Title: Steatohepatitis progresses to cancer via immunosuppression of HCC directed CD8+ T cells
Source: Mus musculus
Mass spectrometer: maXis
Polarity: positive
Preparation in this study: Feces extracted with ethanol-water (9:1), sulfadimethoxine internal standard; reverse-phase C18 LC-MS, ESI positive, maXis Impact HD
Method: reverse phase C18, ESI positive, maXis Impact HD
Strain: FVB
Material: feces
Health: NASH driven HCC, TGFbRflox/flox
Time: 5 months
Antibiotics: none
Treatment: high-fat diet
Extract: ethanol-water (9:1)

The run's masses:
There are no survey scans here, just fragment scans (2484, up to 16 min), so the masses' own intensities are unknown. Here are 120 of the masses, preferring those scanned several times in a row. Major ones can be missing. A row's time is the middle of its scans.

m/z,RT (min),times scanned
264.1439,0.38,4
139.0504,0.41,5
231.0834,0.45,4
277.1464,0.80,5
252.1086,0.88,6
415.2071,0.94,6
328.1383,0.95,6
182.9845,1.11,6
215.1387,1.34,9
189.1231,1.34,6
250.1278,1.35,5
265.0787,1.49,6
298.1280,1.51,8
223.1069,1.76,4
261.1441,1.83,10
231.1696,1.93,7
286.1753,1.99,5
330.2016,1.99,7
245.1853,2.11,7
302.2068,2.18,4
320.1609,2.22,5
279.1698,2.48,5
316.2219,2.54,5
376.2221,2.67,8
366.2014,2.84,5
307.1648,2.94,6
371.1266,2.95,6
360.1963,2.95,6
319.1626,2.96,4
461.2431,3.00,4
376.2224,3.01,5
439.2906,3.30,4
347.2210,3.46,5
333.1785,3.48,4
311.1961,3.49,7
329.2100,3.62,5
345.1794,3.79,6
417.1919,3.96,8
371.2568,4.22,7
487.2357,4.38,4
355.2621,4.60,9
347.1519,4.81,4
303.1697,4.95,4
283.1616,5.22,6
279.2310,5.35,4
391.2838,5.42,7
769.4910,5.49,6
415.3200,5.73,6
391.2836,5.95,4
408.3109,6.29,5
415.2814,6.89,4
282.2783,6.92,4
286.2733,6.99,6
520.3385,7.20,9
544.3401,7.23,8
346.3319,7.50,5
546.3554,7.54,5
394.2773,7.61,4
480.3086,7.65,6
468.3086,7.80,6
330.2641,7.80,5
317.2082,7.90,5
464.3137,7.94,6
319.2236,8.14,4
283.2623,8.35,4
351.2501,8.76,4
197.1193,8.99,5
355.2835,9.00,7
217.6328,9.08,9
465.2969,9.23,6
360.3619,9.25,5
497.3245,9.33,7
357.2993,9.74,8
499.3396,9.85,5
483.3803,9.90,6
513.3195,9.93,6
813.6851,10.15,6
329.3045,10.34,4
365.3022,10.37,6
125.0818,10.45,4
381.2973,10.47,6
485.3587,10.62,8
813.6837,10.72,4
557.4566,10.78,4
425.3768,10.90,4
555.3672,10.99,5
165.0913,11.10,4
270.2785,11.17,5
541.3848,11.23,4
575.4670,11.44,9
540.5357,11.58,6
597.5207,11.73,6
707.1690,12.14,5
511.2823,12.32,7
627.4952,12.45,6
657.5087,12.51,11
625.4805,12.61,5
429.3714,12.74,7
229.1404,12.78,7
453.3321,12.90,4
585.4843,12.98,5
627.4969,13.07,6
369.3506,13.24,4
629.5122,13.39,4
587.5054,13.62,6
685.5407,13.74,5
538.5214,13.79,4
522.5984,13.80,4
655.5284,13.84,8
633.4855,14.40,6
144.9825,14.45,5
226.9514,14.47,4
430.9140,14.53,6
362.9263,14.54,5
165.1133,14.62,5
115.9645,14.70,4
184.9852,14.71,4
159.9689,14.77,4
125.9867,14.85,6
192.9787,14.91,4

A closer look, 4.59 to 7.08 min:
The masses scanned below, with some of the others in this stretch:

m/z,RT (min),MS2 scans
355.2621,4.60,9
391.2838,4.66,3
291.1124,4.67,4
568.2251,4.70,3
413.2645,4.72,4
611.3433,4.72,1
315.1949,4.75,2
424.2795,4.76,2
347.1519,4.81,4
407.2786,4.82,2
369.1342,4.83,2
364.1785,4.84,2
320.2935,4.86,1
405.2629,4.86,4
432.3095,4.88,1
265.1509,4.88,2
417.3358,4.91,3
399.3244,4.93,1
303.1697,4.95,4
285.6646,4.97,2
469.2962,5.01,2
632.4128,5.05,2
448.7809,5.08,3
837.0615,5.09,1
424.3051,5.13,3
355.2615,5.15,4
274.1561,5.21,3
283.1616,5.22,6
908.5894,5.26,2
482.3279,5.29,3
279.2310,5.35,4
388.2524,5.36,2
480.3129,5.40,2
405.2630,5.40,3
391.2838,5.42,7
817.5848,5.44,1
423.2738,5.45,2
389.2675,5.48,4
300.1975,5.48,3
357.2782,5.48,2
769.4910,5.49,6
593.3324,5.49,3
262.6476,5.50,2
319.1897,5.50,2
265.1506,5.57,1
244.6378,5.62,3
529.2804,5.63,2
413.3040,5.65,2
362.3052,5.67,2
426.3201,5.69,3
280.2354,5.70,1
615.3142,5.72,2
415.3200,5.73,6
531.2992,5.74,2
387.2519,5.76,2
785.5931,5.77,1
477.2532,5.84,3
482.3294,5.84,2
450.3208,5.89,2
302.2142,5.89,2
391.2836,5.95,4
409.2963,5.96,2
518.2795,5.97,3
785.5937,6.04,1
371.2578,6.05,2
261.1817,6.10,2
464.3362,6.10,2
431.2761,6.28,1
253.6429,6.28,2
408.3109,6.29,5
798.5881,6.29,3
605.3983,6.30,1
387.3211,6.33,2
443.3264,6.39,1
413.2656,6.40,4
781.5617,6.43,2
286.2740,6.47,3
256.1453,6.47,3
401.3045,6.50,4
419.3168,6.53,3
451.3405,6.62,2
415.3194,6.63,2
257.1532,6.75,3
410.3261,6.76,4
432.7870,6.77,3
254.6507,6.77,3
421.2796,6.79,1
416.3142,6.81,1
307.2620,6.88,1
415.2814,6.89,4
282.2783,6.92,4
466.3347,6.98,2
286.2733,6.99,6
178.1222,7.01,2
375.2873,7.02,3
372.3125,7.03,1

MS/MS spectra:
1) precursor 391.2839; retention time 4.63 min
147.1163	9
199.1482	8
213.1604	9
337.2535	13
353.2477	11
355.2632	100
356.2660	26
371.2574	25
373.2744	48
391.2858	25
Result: Ion formula C24H39O4+; adduct and structure open.
Fragment ions: 147.1163 C11H15+ | 199.1482 C15H19+ | 337.2535 C24H33O+ (loss of 3 H2O) | 355.2632 C24H35O2+ (loss of 2 H2O) | 373.2744 C24H37O3+ (loss of H2O) | 391.2858 C24H39O4+ (precursor)

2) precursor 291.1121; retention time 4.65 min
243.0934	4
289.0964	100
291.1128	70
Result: Ion formula probably C18H15N2O2+. This scan alone may not settle the call.

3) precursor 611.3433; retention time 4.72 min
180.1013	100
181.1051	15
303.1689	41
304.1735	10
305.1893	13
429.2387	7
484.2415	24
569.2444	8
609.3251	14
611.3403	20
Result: Likely formula C33H46N4O7 ([M+H]+, ion C33H47N4O7+). This scan alone may not settle the call.
Fragment ions: 180.1013 C10H14NO2+ | 303.1689 C17H23N2O3+ | 305.1893 C22H25O+ | 429.2387 C24H33N2O5+ | 611.3403 C33H47N4O7+ (precursor)

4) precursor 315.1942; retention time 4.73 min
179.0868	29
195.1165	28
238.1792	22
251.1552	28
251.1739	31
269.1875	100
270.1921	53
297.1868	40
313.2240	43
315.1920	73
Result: No formula scored well. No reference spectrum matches.

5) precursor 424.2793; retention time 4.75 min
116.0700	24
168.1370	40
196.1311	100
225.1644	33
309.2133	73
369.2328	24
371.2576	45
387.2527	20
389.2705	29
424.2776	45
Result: Ion formula probably C22H38N3O5+.

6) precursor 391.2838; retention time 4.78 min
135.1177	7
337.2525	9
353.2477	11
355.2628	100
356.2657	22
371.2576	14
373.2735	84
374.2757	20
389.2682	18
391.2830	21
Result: Ion formula C24H39O4+; adduct and structure open. Likely class: Steroids and steroid derivatives.
Fragment ions: 135.1177 C10H15+ | 337.2525 C24H33O+ (loss of 3 H2O) | 355.2628 C24H35O2+ (loss of 2 H2O) | 373.2735 C24H37O3+ (loss of H2O) | 391.2830 C24H39O4+ (precursor)

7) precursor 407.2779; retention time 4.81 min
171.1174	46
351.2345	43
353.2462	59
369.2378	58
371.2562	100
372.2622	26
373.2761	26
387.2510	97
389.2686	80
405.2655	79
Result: Ion formula C24H39O5+; adduct and structure open. This scan alone may not settle the call.

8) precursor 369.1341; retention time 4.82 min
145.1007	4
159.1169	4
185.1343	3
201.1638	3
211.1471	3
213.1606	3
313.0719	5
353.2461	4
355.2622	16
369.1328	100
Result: Ion formula probably C16H26NaO6S+. Another ion of the same compound would help confirm this.

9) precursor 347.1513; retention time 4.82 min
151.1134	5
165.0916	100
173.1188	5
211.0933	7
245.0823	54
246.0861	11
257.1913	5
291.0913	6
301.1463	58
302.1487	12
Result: Losses from the precursor: CH2O2 to 301.1463. Fragments with one fitting formula: 165.0916 C10H13O2+. No formula scored well. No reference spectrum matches.

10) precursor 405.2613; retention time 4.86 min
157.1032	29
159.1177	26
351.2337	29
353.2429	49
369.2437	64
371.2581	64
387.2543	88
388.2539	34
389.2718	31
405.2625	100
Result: Ion formula C24H37O5+; adduct and structure open. This scan alone may not settle the call.

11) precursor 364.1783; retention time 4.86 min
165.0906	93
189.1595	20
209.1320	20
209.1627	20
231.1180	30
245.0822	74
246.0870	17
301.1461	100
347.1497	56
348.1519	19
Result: Ion formula C16H30NO6S+; adduct and structure open. This scan alone may not settle the call.

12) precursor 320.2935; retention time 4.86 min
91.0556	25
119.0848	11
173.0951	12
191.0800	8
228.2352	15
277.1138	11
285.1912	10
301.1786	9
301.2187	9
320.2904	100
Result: Fragments with one fitting formula: 119.0848 C9H11+. No formula scored well. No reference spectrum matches.

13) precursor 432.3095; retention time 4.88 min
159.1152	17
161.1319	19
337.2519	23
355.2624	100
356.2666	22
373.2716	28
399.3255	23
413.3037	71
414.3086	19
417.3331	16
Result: Ion formula probably C26H42NO4+.

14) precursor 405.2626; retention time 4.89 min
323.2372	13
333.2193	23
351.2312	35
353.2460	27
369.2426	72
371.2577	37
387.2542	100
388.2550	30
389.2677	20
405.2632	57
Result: Ion formula C24H37O5+; adduct and structure open. Likely class: Steroids and steroid derivatives.
Fragment ions: 323.2372 C23H31O+ | 351.2312 C24H31O2+ (loss of 3 H2O) | 369.2426 C24H33O3+ (loss of 2 H2O) | 387.2542 C24H35O4+ (loss of H2O) | 405.2632 C24H37O5+ (precursor)

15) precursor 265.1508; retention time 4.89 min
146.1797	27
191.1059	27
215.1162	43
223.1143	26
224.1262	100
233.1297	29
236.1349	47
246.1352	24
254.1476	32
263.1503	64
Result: No formula scored well. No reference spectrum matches.

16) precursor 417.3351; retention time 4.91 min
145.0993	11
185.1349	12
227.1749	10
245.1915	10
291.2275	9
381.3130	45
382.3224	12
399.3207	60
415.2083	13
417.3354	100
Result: Ion formula C27H45O3+; adduct and structure open.

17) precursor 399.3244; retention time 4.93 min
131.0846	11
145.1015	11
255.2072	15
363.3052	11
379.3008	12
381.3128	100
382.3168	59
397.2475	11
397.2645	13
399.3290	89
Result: Losses from the precursor: 2 H2O to 363.3052. Fragments with one fitting formula: 145.1015 C11H13+. No formula scored well. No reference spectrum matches.

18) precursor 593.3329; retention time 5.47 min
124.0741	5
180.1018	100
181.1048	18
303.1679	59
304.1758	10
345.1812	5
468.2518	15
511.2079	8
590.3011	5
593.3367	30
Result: Likely formula C33H44N4O6 ([M+H]+, ion C33H45N4O6+). Likely class: Tetrapyrroles and derivatives.
Candidates for C33H44N4O6 [M+H]+, with the chance of each: Urobilinogen, CCC1=C(C)C(Cc2[nH]c(Cc3[nH]c(CC4NC(=O)C(C)=C4CC)c(C)c3CCC(=O)O)c(CCC(=O)O)c2C)NC1=O 0.47 | CCC1=C(C)C(Cc2[nH]c(Cc3[nH]c(CC4NC(=O)C(CC)=C4C)c(C)c3CCC(=O)O)c(CCC(=O)O)c2C)NC1=O 0.14 | none of these 0.39
Fragment ions: 180.1018 C10H14NO2+ | 304.1758 C14H26NO6+ | 345.1812 C19H25N2O4+ | 468.2518 C31H34NO3+ | 593.3367 C33H45N4O6+ (precursor)

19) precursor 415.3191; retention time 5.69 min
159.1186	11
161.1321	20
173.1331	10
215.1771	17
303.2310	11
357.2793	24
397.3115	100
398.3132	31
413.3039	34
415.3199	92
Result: Ion formula C27H43O3+; adduct and structure open. Likely class: Steroids and steroid derivatives.
Fragment ions: 161.1321 C12H17+ | 173.1331 C13H17+ | 303.2310 C20H31O2+ | 357.2793 C24H37O2+ (loss of C3H6O) | 397.3115 C27H41O2+ (loss of H2O) | 415.3199 C27H43O3+ (precursor)

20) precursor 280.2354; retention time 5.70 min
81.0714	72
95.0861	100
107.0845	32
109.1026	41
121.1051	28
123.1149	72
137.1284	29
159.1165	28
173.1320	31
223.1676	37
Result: No formula scored well. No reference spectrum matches.

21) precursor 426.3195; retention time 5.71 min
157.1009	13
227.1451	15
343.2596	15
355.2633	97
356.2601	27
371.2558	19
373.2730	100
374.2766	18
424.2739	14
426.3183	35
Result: Ion formula C24H44NO5+; adduct and structure open.
Fragment ions: 157.1009 C12H13+ | 355.2633 C24H35O2+ | 356.2601 C23H34NO2+ | 373.2730 C24H37O3+ (loss of 2 H2O + NH3) | 426.3183 C24H44NO5+ (precursor)

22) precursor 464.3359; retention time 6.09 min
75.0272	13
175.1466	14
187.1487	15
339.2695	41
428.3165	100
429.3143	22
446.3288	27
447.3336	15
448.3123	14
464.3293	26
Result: Ion formula C27H46NO5+; adduct and structure open.
Fragment ions: 187.1487 C14H19+ | 339.2695 C24H35O+ | 428.3165 C27H42NO3+ (loss of 2 H2O) | 447.3336 C27H45NO4+•

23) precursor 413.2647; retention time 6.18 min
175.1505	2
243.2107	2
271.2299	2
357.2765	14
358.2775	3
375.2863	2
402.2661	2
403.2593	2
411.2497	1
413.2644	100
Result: Likely formula C24H38O4 ([M+Na]+, ion C24H38NaO4+). Likely class: Steroids and steroid derivatives.
Candidates for C24H38O4 [M+Na]+, with the chance of each: Apocholic acid, CC(CCC(=O)O)C1CCC2=C3CCC4CC(O)CCC4(C)C3CC(O)C21C 0.33 | 3beta,6beta-Dihydroxychol-4-en-24-oic Acid, CC(CCC(=O)O)C1CCC2C3CC(O)C4=CC(O)CCC4(C)C3CCC12C 0.05 | 3beta,19-Dihydroxychol-5-en-24-oic Acid, CC(CCC(=O)O)C1CCC2C3CC=C4CC(O)CCC4(CO)C3CCC12C 0.04 | none of these 0.58
Fragment ions: 243.2107 C18H27+ | 357.2765 C22H38NaO2+ (loss of C2O2) | 413.2644 C24H38NaO4+ (precursor)

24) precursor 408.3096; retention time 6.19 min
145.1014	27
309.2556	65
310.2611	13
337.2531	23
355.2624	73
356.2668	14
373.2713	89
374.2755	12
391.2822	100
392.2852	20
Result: Ion formula C24H42NO4+; adduct and structure open. This scan alone may not settle the call.

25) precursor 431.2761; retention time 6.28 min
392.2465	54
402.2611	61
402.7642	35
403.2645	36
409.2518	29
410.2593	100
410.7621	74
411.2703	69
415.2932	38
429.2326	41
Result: Ion formula probably C24H40NaO5+. Another ion of the same compound would help confirm this. Some main peaks are unassigned, so the spectrum may be mixed.

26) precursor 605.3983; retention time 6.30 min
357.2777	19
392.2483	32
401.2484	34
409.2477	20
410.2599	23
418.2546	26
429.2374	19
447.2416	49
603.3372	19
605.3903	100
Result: No formula scored well. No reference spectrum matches.

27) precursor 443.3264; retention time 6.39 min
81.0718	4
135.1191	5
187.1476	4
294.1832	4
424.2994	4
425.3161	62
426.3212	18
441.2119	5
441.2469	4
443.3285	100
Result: Likely formula C27H42N2O3 ([M+H]+, ion C27H43N2O3+).
Fragment ions: 187.1476 C14H19+ | 425.3161 C27H41N2O2+ (loss of H2O) | 443.3285 C27H43N2O3+ (precursor)

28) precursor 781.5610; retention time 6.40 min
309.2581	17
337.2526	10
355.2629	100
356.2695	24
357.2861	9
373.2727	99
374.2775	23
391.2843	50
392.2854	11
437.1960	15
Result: This mass peaks at the same time as that of scan 23, and the two masses fit one molecule, C24H38O4, as [M+Na]+ there and [2M+H]+ here. That would make the ion C48H77O8+.
Fragment ions: 309.2581 C23H33+ | 337.2526 C24H33O+ | 355.2629 C24H35O2+ | 356.2695 C24H36O2+• | 373.2727 C24H37O3+ | 391.2843 C24H39O4+

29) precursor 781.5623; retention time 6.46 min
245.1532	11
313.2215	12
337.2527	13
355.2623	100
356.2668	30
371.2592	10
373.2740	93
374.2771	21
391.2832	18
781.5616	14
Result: This mass peaks at the same time as that of scan 23, and together they fit one molecule, C24H38O4, as [M+Na]+ there and [2M+H]+ here. The ion is then C48H77O8+.
Fragment ions: 245.1532 C16H21O2+ | 337.2527 C24H33O+ | 355.2623 C24H35O2+ | 371.2592 C24H35O3+ | 373.2740 C24H37O3+ | 391.2832 C24H39O4+ | 781.5616 C48H77O8+ (precursor)

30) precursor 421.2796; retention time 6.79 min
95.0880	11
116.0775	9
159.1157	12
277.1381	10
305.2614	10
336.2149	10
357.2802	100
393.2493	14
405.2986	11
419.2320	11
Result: Losses from the precursor: C2H4 to 393.2493. No formula scored well. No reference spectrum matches.

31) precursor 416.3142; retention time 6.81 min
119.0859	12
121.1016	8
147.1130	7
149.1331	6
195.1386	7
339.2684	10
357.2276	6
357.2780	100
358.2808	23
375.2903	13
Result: Ion formula probably C26H42NO3+. Another ion of the same compound would help confirm this.
Fragment ions: 119.0859 C9H11+ | 121.1016 C9H13+ | 149.1331 C11H17+ | 195.1386 C12H19O2+ | 339.2684 C24H35O+ (loss of C2H7NO2) | 357.2780 C24H37O2+ (loss of C2H5NO) | 375.2903 C24H39O3+ (loss of C2H3N)

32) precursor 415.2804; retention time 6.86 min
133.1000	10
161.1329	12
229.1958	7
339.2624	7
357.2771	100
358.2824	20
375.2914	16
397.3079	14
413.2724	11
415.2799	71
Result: [M+Na]+ of C24H40O4; a weak lead is ChenoDeoxyCholic acid, CC(CCC(=O)O)C1CCC2C3C(O)CC4CC(O)CCC4(C)C3CCC12C or something close to it. This scan alone may not settle the call.
Candidates for C24H40O4 [M+Na]+, with the chance of each: Deoxycholic acid, CC(CCC(=O)O)C1CCC2C3CCC4CC(O)CCC4(C)C3CC(O)C12C 0.06 | ChenoDeoxyCholic acid, CC(CCC(=O)O)C1CCC2C3C(O)CC4CC(O)CCC4(C)C3CCC12C 0.06 | none of these 0.88
Fragment ions: 161.1329 C12H17+ | 229.1958 C17H25+ | 357.2771 C22H38NaO2+ (loss of C2H2O2) | 415.2799 C24H40NaO4+ (precursor)

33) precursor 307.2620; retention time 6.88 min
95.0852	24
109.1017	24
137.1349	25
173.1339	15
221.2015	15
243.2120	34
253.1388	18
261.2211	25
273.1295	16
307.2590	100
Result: Losses from the precursor: C2H6O to 261.2211. Fragments with one fitting formula: 109.1017 C8H13+, 95.0852 C7H11+. No formula scored well. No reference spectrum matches.

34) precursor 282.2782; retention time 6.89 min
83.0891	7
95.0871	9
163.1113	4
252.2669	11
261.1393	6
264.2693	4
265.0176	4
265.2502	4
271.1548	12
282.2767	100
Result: Losses from the precursor: H2O to 264.2693. No formula scored well. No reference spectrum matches.

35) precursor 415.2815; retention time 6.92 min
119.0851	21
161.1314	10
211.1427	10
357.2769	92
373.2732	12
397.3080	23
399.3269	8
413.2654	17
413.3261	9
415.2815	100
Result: Ion formula C24H40NaO4+; adduct and structure open.
Candidates for C24H40O4 [M+Na]+, with the chance of each: Deoxycholic acid, CC(CCC(=O)O)C1CCC2C3CCC4CC(O)CCC4(C)C3CC(O)C12C 0.10 | ChenoDeoxyCholic acid, CC(CCC(=O)O)C1CCC2C3C(O)CC4CC(O)CCC4(C)C3CCC12C 0.07 | Hyodeoxycholic acid, CC(CCC(=O)O)C1CCC2C3CC(O)C4CC(O)CCC4(C)C3CCC12C 0.05 | none of these 0.78
Fragment ions: 119.0851 C9H11+ | 357.2769 C22H38NaO2+ (loss of C2H2O2) | 415.2815 C24H40NaO4+ (precursor)

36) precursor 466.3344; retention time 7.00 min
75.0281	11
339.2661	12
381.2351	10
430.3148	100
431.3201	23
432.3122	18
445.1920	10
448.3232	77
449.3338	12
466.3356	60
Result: Ion formula C27H48NO3S+; adduct and structure open. This scan alone may not settle the call.
Fragment ions: 430.3148 C27H44NOS+ (loss of 2 H2O) | 448.3232 C27H46NO2S+ (loss of H2O) | 449.3338 C27H47NO2S+• | 466.3356 C27H48NO3S+ (precursor)

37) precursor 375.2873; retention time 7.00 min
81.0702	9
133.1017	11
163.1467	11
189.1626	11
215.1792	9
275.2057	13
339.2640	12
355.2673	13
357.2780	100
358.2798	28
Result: Ion formula C24H39O3+; adduct and structure open.
Fragment ions: 81.0702 C6H9+ | 133.1017 C10H13+ | 215.1792 C16H23+ | 357.2780 C24H37O2+ (loss of H2O)

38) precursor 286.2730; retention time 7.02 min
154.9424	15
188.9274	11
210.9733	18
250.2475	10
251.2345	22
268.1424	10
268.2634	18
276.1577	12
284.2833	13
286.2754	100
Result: Ion formula probably C17H36NO2+.

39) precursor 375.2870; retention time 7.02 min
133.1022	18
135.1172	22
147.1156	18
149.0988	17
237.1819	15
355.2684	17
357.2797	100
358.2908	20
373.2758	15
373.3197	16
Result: Ion formula C24H39O3+; adduct and structure open. This scan alone may not settle the call.

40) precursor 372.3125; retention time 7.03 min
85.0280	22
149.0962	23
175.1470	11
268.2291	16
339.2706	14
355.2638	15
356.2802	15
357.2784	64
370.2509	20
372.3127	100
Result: Fragments with one fitting formula: 149.0962 C10H13O+, 85.0280 C4H5O2+. No formula scored well. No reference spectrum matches.

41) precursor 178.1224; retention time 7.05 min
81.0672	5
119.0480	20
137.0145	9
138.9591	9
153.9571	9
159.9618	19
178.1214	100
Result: Ion formula probably C11H16NO+.

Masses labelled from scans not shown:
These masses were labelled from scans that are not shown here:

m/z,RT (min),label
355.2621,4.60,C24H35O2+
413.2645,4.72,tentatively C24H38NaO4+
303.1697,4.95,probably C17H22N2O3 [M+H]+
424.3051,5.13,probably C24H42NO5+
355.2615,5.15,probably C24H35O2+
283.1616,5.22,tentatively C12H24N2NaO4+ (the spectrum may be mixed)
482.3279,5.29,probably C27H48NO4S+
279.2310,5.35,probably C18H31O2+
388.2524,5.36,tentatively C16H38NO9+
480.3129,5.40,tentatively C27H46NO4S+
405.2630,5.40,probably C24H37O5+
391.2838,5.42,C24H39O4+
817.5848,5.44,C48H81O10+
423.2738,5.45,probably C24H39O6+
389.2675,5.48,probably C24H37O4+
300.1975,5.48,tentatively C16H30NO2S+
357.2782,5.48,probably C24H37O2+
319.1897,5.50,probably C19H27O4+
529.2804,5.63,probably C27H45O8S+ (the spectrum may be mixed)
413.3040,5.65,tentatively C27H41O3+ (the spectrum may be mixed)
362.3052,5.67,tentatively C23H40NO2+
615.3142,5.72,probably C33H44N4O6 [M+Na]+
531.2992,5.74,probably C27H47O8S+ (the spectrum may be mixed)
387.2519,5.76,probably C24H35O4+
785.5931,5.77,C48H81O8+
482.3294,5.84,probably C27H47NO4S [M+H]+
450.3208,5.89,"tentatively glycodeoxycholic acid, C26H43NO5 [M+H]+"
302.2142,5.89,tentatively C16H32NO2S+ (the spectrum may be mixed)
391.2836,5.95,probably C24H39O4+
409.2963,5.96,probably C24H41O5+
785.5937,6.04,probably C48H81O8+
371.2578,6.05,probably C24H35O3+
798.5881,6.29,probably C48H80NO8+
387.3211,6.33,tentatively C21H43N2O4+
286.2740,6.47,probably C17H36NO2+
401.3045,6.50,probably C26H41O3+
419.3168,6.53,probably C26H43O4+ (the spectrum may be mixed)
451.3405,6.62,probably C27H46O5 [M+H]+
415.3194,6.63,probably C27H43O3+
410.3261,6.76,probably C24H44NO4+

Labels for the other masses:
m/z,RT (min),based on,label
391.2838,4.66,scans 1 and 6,C24H39O4+
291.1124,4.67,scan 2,tentatively C18H15N2O2+
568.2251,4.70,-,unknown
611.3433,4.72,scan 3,probably C33H46N4O7 [M+H]+
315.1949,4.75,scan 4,unknown
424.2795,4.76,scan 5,tentatively C22H38N3O5+
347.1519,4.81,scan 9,unknown
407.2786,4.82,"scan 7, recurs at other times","probably C24H39O5+ (perhaps background, or a peak's tail)"
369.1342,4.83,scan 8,tentatively C16H26NaO6S+
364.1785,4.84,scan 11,probably C16H30NO6S+
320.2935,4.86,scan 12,unknown
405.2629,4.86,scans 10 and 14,probably C24H37O5+
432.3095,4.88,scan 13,tentatively C26H42NO4+
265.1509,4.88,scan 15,unknown
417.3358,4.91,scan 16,probably C27H45O3+
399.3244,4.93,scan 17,unknown
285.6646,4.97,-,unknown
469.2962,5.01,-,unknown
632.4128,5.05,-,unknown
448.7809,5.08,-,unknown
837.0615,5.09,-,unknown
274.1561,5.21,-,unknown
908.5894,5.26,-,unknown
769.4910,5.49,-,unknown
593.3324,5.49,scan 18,probably C33H44N4O6 [M+H]+
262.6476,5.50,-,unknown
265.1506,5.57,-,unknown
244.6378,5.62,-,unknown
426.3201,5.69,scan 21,C24H44NO5+
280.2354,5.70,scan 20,unknown
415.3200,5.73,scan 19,C27H43O3+
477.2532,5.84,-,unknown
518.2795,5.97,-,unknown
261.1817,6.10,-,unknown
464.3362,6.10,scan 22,C27H46NO5+
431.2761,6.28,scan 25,tentatively C24H40NaO5+ (the spectrum may be mixed)
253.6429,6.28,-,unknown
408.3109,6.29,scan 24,probably C24H42NO4+
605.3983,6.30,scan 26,unknown
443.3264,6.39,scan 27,probably C27H42N2O3 [M+H]+
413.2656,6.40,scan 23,probably C24H38O4 [M+Na]+
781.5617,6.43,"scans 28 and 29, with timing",probably [2M+H]+ of the molecule that gives 413.2656 (C24H38O4)
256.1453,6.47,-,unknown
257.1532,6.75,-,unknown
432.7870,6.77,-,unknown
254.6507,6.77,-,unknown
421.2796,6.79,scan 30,unknown
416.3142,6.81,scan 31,tentatively C26H42NO3+
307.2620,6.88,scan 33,unknown
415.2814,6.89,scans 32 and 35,"tentatively ChenoDeoxyCholic acid or an isomer, C24H40O4 [M+Na]+"
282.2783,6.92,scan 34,unknown
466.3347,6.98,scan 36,probably C27H48NO3S+
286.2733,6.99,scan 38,tentatively C17H36NO2+
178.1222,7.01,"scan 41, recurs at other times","tentatively C11H16NO+ (perhaps background, or a peak's tail)"
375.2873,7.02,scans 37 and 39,C24H39O3+
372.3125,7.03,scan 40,unknown

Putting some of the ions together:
- At 6.40 min, 2 masses probably come from one molecule, C24H38O4: 413.2656 [M+Na]+ and 781.5617 [2M+H]+.